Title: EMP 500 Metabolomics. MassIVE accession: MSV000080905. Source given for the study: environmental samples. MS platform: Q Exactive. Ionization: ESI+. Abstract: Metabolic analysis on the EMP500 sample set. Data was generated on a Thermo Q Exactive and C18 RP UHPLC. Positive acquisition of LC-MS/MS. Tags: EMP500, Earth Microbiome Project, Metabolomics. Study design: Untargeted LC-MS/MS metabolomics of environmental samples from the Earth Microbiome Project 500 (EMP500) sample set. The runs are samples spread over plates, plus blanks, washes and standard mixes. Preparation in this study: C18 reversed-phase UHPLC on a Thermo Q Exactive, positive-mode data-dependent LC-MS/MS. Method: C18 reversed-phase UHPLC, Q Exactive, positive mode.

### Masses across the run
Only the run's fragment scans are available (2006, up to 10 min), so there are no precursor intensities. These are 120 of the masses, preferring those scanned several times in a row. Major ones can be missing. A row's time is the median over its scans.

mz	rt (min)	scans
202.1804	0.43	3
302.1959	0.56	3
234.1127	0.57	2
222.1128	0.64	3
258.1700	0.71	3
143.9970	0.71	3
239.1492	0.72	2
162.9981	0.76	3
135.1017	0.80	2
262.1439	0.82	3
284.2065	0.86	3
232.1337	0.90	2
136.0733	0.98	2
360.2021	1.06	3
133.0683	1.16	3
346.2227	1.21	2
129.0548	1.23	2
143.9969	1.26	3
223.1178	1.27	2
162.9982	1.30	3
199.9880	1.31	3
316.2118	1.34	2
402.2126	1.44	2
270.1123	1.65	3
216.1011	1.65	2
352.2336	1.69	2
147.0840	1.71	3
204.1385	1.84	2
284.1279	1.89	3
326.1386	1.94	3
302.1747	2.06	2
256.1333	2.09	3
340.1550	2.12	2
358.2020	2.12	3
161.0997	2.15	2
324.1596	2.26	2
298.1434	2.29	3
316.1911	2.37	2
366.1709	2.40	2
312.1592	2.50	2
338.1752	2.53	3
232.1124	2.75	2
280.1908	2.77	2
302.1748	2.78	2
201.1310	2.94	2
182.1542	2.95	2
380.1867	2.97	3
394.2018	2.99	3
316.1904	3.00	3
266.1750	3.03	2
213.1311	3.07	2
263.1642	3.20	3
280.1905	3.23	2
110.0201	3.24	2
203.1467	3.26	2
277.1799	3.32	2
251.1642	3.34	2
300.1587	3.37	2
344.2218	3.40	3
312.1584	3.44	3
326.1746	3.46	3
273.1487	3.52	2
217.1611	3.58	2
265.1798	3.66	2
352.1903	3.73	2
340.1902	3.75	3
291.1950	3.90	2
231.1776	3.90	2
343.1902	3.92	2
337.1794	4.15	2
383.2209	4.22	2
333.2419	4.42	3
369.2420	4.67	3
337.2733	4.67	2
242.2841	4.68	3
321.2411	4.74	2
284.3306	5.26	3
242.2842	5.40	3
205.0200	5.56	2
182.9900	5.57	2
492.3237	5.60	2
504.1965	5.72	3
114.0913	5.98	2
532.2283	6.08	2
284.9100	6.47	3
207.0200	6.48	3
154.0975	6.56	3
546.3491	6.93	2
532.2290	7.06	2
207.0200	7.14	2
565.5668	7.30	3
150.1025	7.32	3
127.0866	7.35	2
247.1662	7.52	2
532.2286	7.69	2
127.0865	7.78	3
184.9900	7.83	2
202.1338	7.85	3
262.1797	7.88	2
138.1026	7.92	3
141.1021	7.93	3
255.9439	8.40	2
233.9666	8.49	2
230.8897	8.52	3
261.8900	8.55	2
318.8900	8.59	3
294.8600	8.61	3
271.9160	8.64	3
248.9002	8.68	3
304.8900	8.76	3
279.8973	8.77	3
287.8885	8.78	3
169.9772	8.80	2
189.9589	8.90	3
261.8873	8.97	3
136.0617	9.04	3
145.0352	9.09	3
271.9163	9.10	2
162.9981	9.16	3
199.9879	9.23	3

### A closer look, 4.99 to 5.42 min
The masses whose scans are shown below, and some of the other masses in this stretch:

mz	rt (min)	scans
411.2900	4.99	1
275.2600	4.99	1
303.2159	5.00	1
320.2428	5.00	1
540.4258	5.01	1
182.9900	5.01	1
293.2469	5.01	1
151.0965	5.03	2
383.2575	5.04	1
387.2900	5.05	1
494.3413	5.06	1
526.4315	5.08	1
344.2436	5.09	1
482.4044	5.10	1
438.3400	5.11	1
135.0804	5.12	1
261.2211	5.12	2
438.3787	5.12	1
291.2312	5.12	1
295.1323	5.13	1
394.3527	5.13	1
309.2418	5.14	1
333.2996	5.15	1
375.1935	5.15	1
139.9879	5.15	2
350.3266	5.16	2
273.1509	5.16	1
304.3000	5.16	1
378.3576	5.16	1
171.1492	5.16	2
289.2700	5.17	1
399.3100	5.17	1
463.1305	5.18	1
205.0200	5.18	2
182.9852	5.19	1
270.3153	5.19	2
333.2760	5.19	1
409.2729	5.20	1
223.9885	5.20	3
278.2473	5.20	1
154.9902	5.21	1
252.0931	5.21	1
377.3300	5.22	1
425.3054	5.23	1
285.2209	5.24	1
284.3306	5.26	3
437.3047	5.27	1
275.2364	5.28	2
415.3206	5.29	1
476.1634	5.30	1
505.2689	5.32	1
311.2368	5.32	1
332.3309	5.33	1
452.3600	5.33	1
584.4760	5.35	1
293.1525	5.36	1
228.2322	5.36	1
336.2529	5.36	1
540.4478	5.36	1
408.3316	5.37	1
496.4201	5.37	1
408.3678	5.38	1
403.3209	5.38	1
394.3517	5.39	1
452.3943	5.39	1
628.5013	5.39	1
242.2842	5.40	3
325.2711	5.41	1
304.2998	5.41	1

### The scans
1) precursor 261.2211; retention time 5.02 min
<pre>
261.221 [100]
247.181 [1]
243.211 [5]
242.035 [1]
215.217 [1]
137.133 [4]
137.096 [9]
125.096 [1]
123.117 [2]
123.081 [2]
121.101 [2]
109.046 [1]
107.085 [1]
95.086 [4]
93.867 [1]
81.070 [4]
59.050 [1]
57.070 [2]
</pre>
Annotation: Ion C18H29O+, likely [M+H]+ of C18H28O; structure open. (p = 0.73). Class: Prenol lipids.
Peak assignments:
  57.070 C4H9+
  59.050 C3H7O+
  81.070 C6H9+
  95.086 C7H11+
  107.085 C8H11+
  121.101 C9H13+
  123.081 C8H11O+
  123.117 C9H15+
  125.096 C8H13O+
  137.096 C9H13O+
  137.133 C10H17+
  243.211 C18H27+ (loss of H2O)
  261.221 C18H29O+ (precursor)
Ranked candidates for C18H28O [M+H]+:
  CC(=O)C=CC=C(C)CCC1=C(C)CCCC1(C)C: 32%
  CC(C)=CCCC(C)=CCC1C(C)=CCCC1C=O: 13%
  C=C1CCC2C(C)(C)CCCC2(C)C1C=CC(C)=O: 11%
  CC(C)=CCCC(C)=CCCC1=CCC(C=O)CC1: 3%
  not listed: 41%

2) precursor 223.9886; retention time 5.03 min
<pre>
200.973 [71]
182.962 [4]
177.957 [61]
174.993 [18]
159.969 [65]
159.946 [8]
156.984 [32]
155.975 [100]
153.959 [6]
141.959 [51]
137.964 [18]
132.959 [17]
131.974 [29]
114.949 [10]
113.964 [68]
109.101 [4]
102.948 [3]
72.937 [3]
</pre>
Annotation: Likely inorganic or metal-containing ion. (p = 0.80)

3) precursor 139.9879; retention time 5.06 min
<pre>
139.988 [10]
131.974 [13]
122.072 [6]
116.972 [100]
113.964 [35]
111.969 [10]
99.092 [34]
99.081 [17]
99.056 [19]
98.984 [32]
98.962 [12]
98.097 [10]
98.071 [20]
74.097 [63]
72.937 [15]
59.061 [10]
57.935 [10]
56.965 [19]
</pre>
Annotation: Likely inorganic or metal-containing ion. A better scan would help confirm this. (p = 0.78)

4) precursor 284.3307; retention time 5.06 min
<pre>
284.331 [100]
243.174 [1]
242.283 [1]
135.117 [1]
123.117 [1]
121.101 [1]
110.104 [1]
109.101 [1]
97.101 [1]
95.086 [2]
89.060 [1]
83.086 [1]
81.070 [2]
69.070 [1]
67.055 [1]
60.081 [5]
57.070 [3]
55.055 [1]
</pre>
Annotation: Composition C19H42N+; not identified further. (p = 1.00).
Peak assignments:
  55.055 C4H7+
  57.070 C4H9+
  69.070 C5H9+
  83.086 C6H11+
  97.101 C7H13+
  242.283 C16H36N+ (loss of C3H6)
  284.331 C19H42N+ (precursor)

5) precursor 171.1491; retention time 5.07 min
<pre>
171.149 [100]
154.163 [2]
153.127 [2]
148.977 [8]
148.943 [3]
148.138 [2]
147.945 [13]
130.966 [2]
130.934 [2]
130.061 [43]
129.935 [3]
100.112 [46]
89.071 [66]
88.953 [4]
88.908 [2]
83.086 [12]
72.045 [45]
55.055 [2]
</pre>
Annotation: Ion C9H19N2O+, likely [M+H]+ of C9H18N2O; structure open. (p = 0.92).
Peak assignments:
  72.045 C3H6NO+ (loss of C6H13N)
  83.086 C6H11+ (loss of C3H8N2O)
  89.071 C3H9N2O+ (loss of C6H10)
  100.112 C6H14N+ (loss of C3H5NO)
  171.149 C9H19N2O+ (precursor)

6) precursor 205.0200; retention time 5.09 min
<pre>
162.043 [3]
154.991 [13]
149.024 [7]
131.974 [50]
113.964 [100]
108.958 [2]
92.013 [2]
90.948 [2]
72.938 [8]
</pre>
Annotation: Likely inorganic or metal-containing ion. (p = 0.80)

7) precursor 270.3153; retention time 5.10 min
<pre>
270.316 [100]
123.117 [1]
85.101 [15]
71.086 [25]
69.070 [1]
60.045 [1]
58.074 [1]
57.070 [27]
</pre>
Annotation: Composition C18H40N+; not identified further. (p = 1.00).
Peak assignments:
  57.070 C4H9+
  69.070 C5H9+
  71.086 C5H11+
  85.101 C6H13+
  270.316 C18H40N+ (precursor)

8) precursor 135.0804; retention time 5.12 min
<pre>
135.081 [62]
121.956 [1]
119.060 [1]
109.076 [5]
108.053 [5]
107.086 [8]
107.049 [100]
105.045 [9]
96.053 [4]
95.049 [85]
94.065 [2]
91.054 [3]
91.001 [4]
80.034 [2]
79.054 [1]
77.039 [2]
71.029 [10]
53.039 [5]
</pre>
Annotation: Composition C9H11O+; not identified further. (p = 1.00). Class: Phenol ethers.
Peak assignments:
  53.039 C4H5+ (loss of C5H6O)
  95.049 C6H7O+ (loss of C3H4)
  107.049 C7H7O+ (loss of C2H4)
  107.086 C8H11+ (loss of CO)
  135.081 C9H11O+ (precursor)

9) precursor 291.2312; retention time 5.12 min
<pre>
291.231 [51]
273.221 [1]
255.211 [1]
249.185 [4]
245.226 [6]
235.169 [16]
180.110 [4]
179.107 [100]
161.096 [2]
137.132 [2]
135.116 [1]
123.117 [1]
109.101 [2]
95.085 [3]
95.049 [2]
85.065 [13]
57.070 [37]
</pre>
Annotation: Composition C19H31O2+; not identified further. (p = 1.00).
Peak assignments:
  57.070 C4H9+
  85.065 C5H9O+
  179.107 C11H15O2+
  235.169 C15H23O2+ (loss of C4H8)
  245.226 C18H29+ (loss of CH2O2)
  291.231 C19H31O2+ (precursor)

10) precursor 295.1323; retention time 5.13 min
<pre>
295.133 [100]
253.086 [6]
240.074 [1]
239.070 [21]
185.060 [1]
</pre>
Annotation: Composition C19H19O3+; not identified further. (p = 0.98).
Peak assignments:
  185.060 C12H9O2+
  239.070 C15H11O3+ (loss of C4H8)
  253.086 C16H13O3+ (loss of C3H6)
  295.133 C19H19O3+ (precursor)

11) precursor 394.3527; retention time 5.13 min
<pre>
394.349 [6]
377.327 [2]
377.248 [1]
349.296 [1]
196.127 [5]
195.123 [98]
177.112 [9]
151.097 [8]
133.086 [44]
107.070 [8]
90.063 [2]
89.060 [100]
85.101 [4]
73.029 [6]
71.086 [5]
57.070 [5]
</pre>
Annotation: Ion C21H48NO5+, likely [M+NH4]+ of C21H44O5; structure open. (p = 0.98). Class: Organooxygen compounds.
Peak assignments:
  57.070 C4H9+
  71.086 C5H11+
  73.029 C3H5O2+
  107.070 C4H11O3+
  151.097 C6H15O4+
  195.123 C8H19O5+
  394.349 C21H48NO5+ (precursor)
Ranked candidates for C21H44O5 [M+NH4]+:
  2-[2-[2-(2-tridecoxyethoxy)ethoxy]ethoxy]ethanol, CCCCCCCCCCCCCOCCOCCOCCOCCO: 13%
  2-[2-[2-(2-tridecan-7-yloxyethoxy)ethoxy]ethoxy]ethanol, CCCCCCC(CCCCCC)OCCOCCOCCOCCO: 6%
  CCCCCCCCCCCC(C)OCCOCCOCCOCCO (in silico): 4%
  not listed: 77%

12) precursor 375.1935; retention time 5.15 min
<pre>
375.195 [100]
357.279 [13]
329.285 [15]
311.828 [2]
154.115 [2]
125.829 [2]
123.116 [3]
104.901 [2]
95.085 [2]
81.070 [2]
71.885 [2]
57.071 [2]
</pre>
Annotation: Low-mass fragments fit 123.116 C9H15+, 95.085 C7H11+, 81.070 C6H9+, 57.071 C4H9+.

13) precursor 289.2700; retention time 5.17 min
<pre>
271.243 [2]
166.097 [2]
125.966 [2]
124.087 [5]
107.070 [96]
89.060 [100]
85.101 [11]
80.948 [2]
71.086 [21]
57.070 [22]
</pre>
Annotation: Low-mass fragments fit 89.060 C4H9O2+, 85.101 C6H13+, 71.086 C5H11+, 57.070 C4H9+. Possible markers: 89.060 (polyethylene glycol unit).

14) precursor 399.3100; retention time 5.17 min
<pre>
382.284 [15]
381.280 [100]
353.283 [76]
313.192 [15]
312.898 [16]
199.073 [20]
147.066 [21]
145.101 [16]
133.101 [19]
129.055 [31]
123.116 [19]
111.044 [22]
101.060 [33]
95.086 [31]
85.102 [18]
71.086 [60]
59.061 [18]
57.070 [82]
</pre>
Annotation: Elutes with scan 11, and the two masses fit one molecule, C21H44O5, as [M+NH4]+ there and [M+Na]+ here. From this scan alone: Low-mass fragments fit 145.101 C11H13+, 133.101 C10H13+, 123.116 C9H15+, 95.086 C7H11+, 85.102 C6H13+, 71.086 C5H11+, 59.061 C2H7N2+, 57.070 C4H9+. Tentative formulas, best first: C24H39N4O+ 0.34.

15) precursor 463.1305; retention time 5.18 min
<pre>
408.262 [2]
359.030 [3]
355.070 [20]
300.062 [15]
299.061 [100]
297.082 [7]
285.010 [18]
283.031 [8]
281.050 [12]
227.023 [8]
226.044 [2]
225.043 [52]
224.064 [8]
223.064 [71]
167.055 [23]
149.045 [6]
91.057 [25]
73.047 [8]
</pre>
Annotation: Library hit: CC1CN(c2ccc(OC(F)(F)F)cc2)CC(C)N1S(=O)(=O)c1cccc2c1CC(C(=O)O)C2; C23H25F3N2O5S; [M+H-2H2O]+. No standard was run, so an isomer is possible.
Peak assignments:
  91.057 C4H11S+
  359.030 C17H9F2N2O3S+

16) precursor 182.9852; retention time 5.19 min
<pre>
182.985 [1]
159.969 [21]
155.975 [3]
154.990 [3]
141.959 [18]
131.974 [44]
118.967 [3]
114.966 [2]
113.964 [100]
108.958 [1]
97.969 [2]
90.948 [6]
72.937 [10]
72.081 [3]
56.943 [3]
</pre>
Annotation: Likely inorganic or metal-containing ion. (p = 0.80)

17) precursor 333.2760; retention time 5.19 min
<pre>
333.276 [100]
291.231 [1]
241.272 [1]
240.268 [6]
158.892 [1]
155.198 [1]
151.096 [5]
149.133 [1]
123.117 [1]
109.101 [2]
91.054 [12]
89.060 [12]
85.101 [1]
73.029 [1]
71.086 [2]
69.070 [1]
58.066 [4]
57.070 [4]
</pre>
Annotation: Ion C20H38NaO2+, likely [M+Na]+ of C20H38O2; structure open. This ion alone may not settle the call. (p = 0.77).
Peak assignments:
  57.070 C4H9+
  69.070 C5H9+
  71.086 C5H11+
  73.029 C3H5O2+
  85.101 C6H13+
  91.054 C7H7+
  109.101 C8H13+
  123.117 C9H15+
  149.133 C11H17+
  291.231 C17H32NaO2+ (loss of C3H6)
  333.276 C20H38NaO2+ (precursor)

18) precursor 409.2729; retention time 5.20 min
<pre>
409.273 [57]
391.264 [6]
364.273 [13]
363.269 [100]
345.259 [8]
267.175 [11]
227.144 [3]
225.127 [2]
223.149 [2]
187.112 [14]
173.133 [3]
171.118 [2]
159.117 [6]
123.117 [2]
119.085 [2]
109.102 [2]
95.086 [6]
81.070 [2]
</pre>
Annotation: Composition C27H37O3+; not identified further. (p = 1.00).
Peak assignments:
  95.086 C7H11+
  159.117 C12H15+
  187.112 C13H15O+
  267.175 C19H23O+
  345.259 C26H33+ (loss of CH2O2 + H2O)
  363.269 C26H35O+ (loss of CH2O2)
  391.264 C27H35O2+ (loss of H2O)
  409.273 C27H37O3+ (precursor)

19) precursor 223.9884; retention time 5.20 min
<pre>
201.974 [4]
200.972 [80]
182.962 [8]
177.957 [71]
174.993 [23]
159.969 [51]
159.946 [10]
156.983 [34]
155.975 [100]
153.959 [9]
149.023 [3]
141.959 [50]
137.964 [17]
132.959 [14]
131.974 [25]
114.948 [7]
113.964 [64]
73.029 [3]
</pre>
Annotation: Likely inorganic or metal-containing ion. (p = 0.80)

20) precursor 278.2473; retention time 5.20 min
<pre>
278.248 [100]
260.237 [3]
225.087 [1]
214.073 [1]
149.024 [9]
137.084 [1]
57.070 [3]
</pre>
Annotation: Tentative composition C18H32NO+.

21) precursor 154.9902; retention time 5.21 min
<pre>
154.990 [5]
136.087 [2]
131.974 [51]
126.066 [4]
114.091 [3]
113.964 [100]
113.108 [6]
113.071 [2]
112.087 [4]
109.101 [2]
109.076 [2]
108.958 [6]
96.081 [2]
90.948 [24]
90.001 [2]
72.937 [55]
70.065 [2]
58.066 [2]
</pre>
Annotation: Likely inorganic or metal-containing ion. (p = 0.80)

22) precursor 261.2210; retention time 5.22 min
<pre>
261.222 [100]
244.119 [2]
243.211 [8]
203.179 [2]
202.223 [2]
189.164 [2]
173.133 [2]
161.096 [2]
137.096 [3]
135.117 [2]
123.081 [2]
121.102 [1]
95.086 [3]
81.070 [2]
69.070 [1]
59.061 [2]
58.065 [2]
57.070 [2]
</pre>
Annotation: Composition C18H29O+; not identified further. (p = 0.99).
Peak assignments:
  57.070 C4H9+
  69.070 C5H9+
  81.070 C6H9+
  95.086 C7H11+
  121.102 C9H13+
  123.081 C8H11O+
  135.117 C10H15+
  137.096 C9H13O+
  161.096 C11H13O+
  173.133 C13H17+ (loss of C5H12O)
  189.164 C14H21+ (loss of C4H8O)
  203.179 C15H23+ (loss of C3H6O)
  243.211 C18H27+ (loss of H2O)
  261.222 C18H29O+ (precursor)

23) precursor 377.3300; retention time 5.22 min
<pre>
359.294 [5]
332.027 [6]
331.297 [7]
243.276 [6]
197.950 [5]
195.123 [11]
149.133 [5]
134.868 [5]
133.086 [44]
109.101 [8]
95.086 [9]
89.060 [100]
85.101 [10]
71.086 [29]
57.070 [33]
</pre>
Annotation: Low-mass fragments fit 149.133 C11H17+, 109.101 C8H13+, 95.086 C7H11+, 89.060 C4H9O2+, 85.101 C6H13+, 71.086 C5H11+, 57.070 C4H9+. Possible markers: 89.060 (polyethylene glycol unit).

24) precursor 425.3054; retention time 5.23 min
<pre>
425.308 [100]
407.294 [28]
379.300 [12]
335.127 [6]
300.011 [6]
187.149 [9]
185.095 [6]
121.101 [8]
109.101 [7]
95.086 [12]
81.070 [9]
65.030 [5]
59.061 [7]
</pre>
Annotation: Tentative composition C28H41O3+. (p = 0.87).
Peak assignments:
  81.070 C6H9+
  95.086 C7H11+
  109.101 C8H13+
  121.101 C9H13+
  187.149 C14H19+
  379.300 C27H39O+ (loss of CH2O2)
  407.294 C28H39O2+ (loss of H2O)
  425.308 C28H41O3+ (precursor)

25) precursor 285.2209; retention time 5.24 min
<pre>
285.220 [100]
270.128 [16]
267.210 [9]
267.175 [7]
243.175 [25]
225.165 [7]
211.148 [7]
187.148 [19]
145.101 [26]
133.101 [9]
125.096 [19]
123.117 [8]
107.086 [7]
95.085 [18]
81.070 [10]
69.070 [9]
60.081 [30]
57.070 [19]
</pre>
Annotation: Tentative composition C20H29O+. (p = 0.85).
Peak assignments:
  57.070 C4H9+
  69.070 C5H9+
  81.070 C6H9+
  95.085 C7H11+
  107.086 C8H11+
  123.117 C9H15+
  125.096 C8H13O+
  133.101 C10H13+
  145.101 C11H13+
  187.148 C14H19+ (loss of C6H10O)
  211.148 C16H19+ (loss of C4H10O)
  225.165 C17H21+ (loss of C3H8O)
  243.175 C17H23O+ (loss of C3H6)
  267.210 C20H27+ (loss of H2O)
  285.220 C20H29O+ (precursor)
Ranked candidates:
  3,4-didehydro retinol, CC(C=CC1=C(C)C=CCC1(C)C)=CC=CC(C)=CCO as [M+H]+: 9%
  Mibolerone, CC1CC2=CC(=O)CCC2C2CCC3(C)C(CCC3(C)O)C12 as [M+H-H2O]+: 7%
  Cingestol, C#CC1(O)CCC2C3CC=C4CCCCC4C3CCC21C as [M+H]+: 5%
  CC(C)c1ccc2c(c1)CCC1C2(C)CCC(O)C12CC2 as [M+H]+: 3%
  not listed: 76%

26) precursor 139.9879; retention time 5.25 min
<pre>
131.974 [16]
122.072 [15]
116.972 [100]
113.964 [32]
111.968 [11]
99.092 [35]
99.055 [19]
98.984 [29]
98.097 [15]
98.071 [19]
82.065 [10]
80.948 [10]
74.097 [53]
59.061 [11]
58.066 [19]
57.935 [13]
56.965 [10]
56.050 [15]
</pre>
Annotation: Reads as nickel adduct ion (NiC4H6N2+). (p = 0.60)

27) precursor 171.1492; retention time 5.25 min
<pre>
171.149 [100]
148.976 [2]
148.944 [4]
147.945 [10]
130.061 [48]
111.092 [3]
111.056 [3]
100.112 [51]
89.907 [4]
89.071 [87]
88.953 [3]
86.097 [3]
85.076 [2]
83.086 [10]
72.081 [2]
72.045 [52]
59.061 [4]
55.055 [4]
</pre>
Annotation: Ion C9H19N2O+, likely [M+H]+ of C9H18N2O; structure open. (p = 0.92).
Peak assignments:
  55.055 C4H7+
  59.061 C2H7N2+
  72.045 C3H6NO+ (loss of C6H13N)
  83.086 C6H11+ (loss of C3H8N2O)
  89.071 C3H9N2O+ (loss of C6H10)
  100.112 C6H14N+ (loss of C3H5NO)
  171.149 C9H19N2O+ (precursor)

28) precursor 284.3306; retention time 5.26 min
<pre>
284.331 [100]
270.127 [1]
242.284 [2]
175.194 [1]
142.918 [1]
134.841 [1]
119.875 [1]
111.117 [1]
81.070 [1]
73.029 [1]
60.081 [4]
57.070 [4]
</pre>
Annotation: Composition C19H42N+; not identified further. (p = 1.00).
Peak assignments:
  57.070 C4H9+
  60.081 C3H10N+
  111.117 C8H15+
  242.284 C16H36N+ (loss of C3H6)
  284.331 C19H42N+ (precursor)

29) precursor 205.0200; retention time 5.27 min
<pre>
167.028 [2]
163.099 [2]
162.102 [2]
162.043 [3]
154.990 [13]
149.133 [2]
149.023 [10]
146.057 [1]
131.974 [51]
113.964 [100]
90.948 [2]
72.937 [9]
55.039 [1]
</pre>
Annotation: Likely inorganic or metal-containing ion. (p = 0.80)

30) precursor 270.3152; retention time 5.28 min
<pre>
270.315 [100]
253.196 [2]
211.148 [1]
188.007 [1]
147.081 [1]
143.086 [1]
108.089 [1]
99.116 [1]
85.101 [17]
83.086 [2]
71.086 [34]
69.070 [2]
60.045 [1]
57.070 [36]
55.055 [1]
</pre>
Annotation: Composition C18H40N+; not identified further. (p = 1.00). Class: Organonitrogen compounds.
Peak assignments:
  57.070 C4H9+
  69.070 C5H9+
  71.086 C5H11+
  83.086 C6H11+
  85.101 C6H13+
  270.315 C18H40N+ (precursor)

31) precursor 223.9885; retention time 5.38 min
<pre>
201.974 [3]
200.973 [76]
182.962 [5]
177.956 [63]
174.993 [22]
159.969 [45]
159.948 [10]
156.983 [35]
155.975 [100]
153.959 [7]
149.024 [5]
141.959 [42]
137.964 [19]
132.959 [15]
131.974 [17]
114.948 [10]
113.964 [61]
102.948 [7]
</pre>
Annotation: Likely inorganic or metal-containing ion. (p = 0.80)

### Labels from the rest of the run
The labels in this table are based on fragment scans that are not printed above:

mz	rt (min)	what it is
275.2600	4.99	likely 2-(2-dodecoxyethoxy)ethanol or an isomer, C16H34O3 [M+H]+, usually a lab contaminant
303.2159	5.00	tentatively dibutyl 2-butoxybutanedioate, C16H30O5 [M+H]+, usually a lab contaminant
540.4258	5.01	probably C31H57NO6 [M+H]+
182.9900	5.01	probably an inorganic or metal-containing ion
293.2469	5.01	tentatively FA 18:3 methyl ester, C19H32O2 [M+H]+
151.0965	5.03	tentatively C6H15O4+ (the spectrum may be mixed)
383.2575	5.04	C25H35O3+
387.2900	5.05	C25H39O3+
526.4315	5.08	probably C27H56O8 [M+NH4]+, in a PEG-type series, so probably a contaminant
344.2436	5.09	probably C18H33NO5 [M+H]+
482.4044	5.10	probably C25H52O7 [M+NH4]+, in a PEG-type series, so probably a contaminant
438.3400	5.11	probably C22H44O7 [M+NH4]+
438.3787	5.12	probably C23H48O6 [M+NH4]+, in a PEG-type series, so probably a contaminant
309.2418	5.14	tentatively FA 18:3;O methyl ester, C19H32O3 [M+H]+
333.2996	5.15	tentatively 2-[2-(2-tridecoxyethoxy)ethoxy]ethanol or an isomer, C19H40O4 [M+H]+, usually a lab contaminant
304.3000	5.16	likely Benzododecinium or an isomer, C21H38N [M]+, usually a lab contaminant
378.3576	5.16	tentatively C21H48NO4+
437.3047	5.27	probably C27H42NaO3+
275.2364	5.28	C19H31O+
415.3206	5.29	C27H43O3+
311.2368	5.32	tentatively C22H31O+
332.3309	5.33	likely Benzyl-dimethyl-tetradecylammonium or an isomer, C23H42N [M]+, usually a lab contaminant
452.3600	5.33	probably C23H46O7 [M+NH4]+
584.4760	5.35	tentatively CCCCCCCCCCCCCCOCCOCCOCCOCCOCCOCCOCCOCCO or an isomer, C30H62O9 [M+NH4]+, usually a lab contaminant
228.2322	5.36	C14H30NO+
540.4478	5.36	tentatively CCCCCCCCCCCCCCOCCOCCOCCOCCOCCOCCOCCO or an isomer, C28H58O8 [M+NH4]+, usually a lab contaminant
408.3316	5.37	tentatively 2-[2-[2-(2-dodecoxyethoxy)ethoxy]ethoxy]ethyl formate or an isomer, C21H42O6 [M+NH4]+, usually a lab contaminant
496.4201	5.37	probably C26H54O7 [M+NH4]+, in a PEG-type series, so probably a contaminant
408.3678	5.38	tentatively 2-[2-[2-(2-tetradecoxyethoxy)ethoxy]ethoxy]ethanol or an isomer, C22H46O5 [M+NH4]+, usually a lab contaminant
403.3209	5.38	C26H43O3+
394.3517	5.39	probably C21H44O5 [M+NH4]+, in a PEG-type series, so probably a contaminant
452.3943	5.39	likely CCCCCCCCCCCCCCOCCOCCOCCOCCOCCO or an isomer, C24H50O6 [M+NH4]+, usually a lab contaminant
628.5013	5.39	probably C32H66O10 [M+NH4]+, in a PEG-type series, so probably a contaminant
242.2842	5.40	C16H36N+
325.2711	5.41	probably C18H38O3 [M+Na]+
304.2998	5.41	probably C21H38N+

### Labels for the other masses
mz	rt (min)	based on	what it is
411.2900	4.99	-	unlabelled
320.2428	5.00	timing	probably [M+NH4]+ of the molecule that gives 303.2159 (tentatively dibutyl 2-butoxybutanedioate), usually a lab contaminant
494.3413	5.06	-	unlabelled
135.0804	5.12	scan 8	C9H11O+
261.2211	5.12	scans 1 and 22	probably C18H28O [M+H]+
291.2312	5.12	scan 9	C19H31O2+
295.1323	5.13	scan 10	C19H19O3+
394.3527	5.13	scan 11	probably C21H44O5 [M+NH4]+, in a PEG-type series, so probably a contaminant
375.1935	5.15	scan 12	unlabelled
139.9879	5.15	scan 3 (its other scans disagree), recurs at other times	probably an inorganic or metal-containing ion (perhaps background, or a peak's tail)
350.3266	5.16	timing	probably [M+NH4]+ of the molecule that gives 333.2996 (tentatively 2-[2-(2-tridecoxyethoxy)ethoxy]ethanol or an isomer), usually a lab contaminant
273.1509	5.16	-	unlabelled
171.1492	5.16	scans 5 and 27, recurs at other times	probably C9H18N2O [M+H]+ (perhaps background, or a peak's tail)
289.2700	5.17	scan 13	unlabelled
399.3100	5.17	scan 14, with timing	probably [M+Na]+ of the molecule that gives 394.3527 (C21H44O5), in a PEG-type series, so probably a contaminant
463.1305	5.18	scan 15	putatively CC1CN(c2ccc(OC(F)(F)F)cc2)CC(C)N1S(=O)(=O)c1cccc2c1CC(C(=O)O)C2, C23H25F3N2O5S [M+H-2H2O]+
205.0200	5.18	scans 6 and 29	probably an inorganic or metal-containing ion
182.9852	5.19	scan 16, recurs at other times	probably an inorganic or metal-containing ion (perhaps background, or a peak's tail)
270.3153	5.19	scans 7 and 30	C18H40N+
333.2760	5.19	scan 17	probably C20H38O2 [M+Na]+
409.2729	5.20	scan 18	C27H37O3+
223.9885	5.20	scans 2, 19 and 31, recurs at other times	probably an inorganic or metal-containing ion (perhaps background, or a peak's tail)
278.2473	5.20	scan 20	tentatively C18H32NO+
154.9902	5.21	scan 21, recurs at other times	probably an inorganic or metal-containing ion (perhaps background, or a peak's tail)
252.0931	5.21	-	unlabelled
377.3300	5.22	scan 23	unlabelled
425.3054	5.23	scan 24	tentatively C28H41O3+
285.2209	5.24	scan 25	tentatively C20H29O+
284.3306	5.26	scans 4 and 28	C19H42N+
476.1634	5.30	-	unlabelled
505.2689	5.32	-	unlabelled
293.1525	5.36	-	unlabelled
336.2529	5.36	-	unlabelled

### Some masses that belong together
- At 5.00 min, 2 masses probably come from one molecule, tentatively dibutyl 2-butoxybutanedioate (C16H30O5), usually a lab contaminant: 303.2159 [M+H]+ and 320.2428 [M+NH4]+.
- At 5.13 min, 2 masses probably come from one molecule, C21H44O5, in a PEG-type series, so probably a contaminant: 394.3527 [M+NH4]+ and 399.3100 [M+Na]+.
- At 5.15 min, 2 masses probably come from one molecule, tentatively 2-[2-(2-tridecoxyethoxy)ethoxy]ethanol or an isomer (C19H40O4), usually a lab contaminant: 333.2996 [M+H]+ and 350.3266 [M+NH4]+.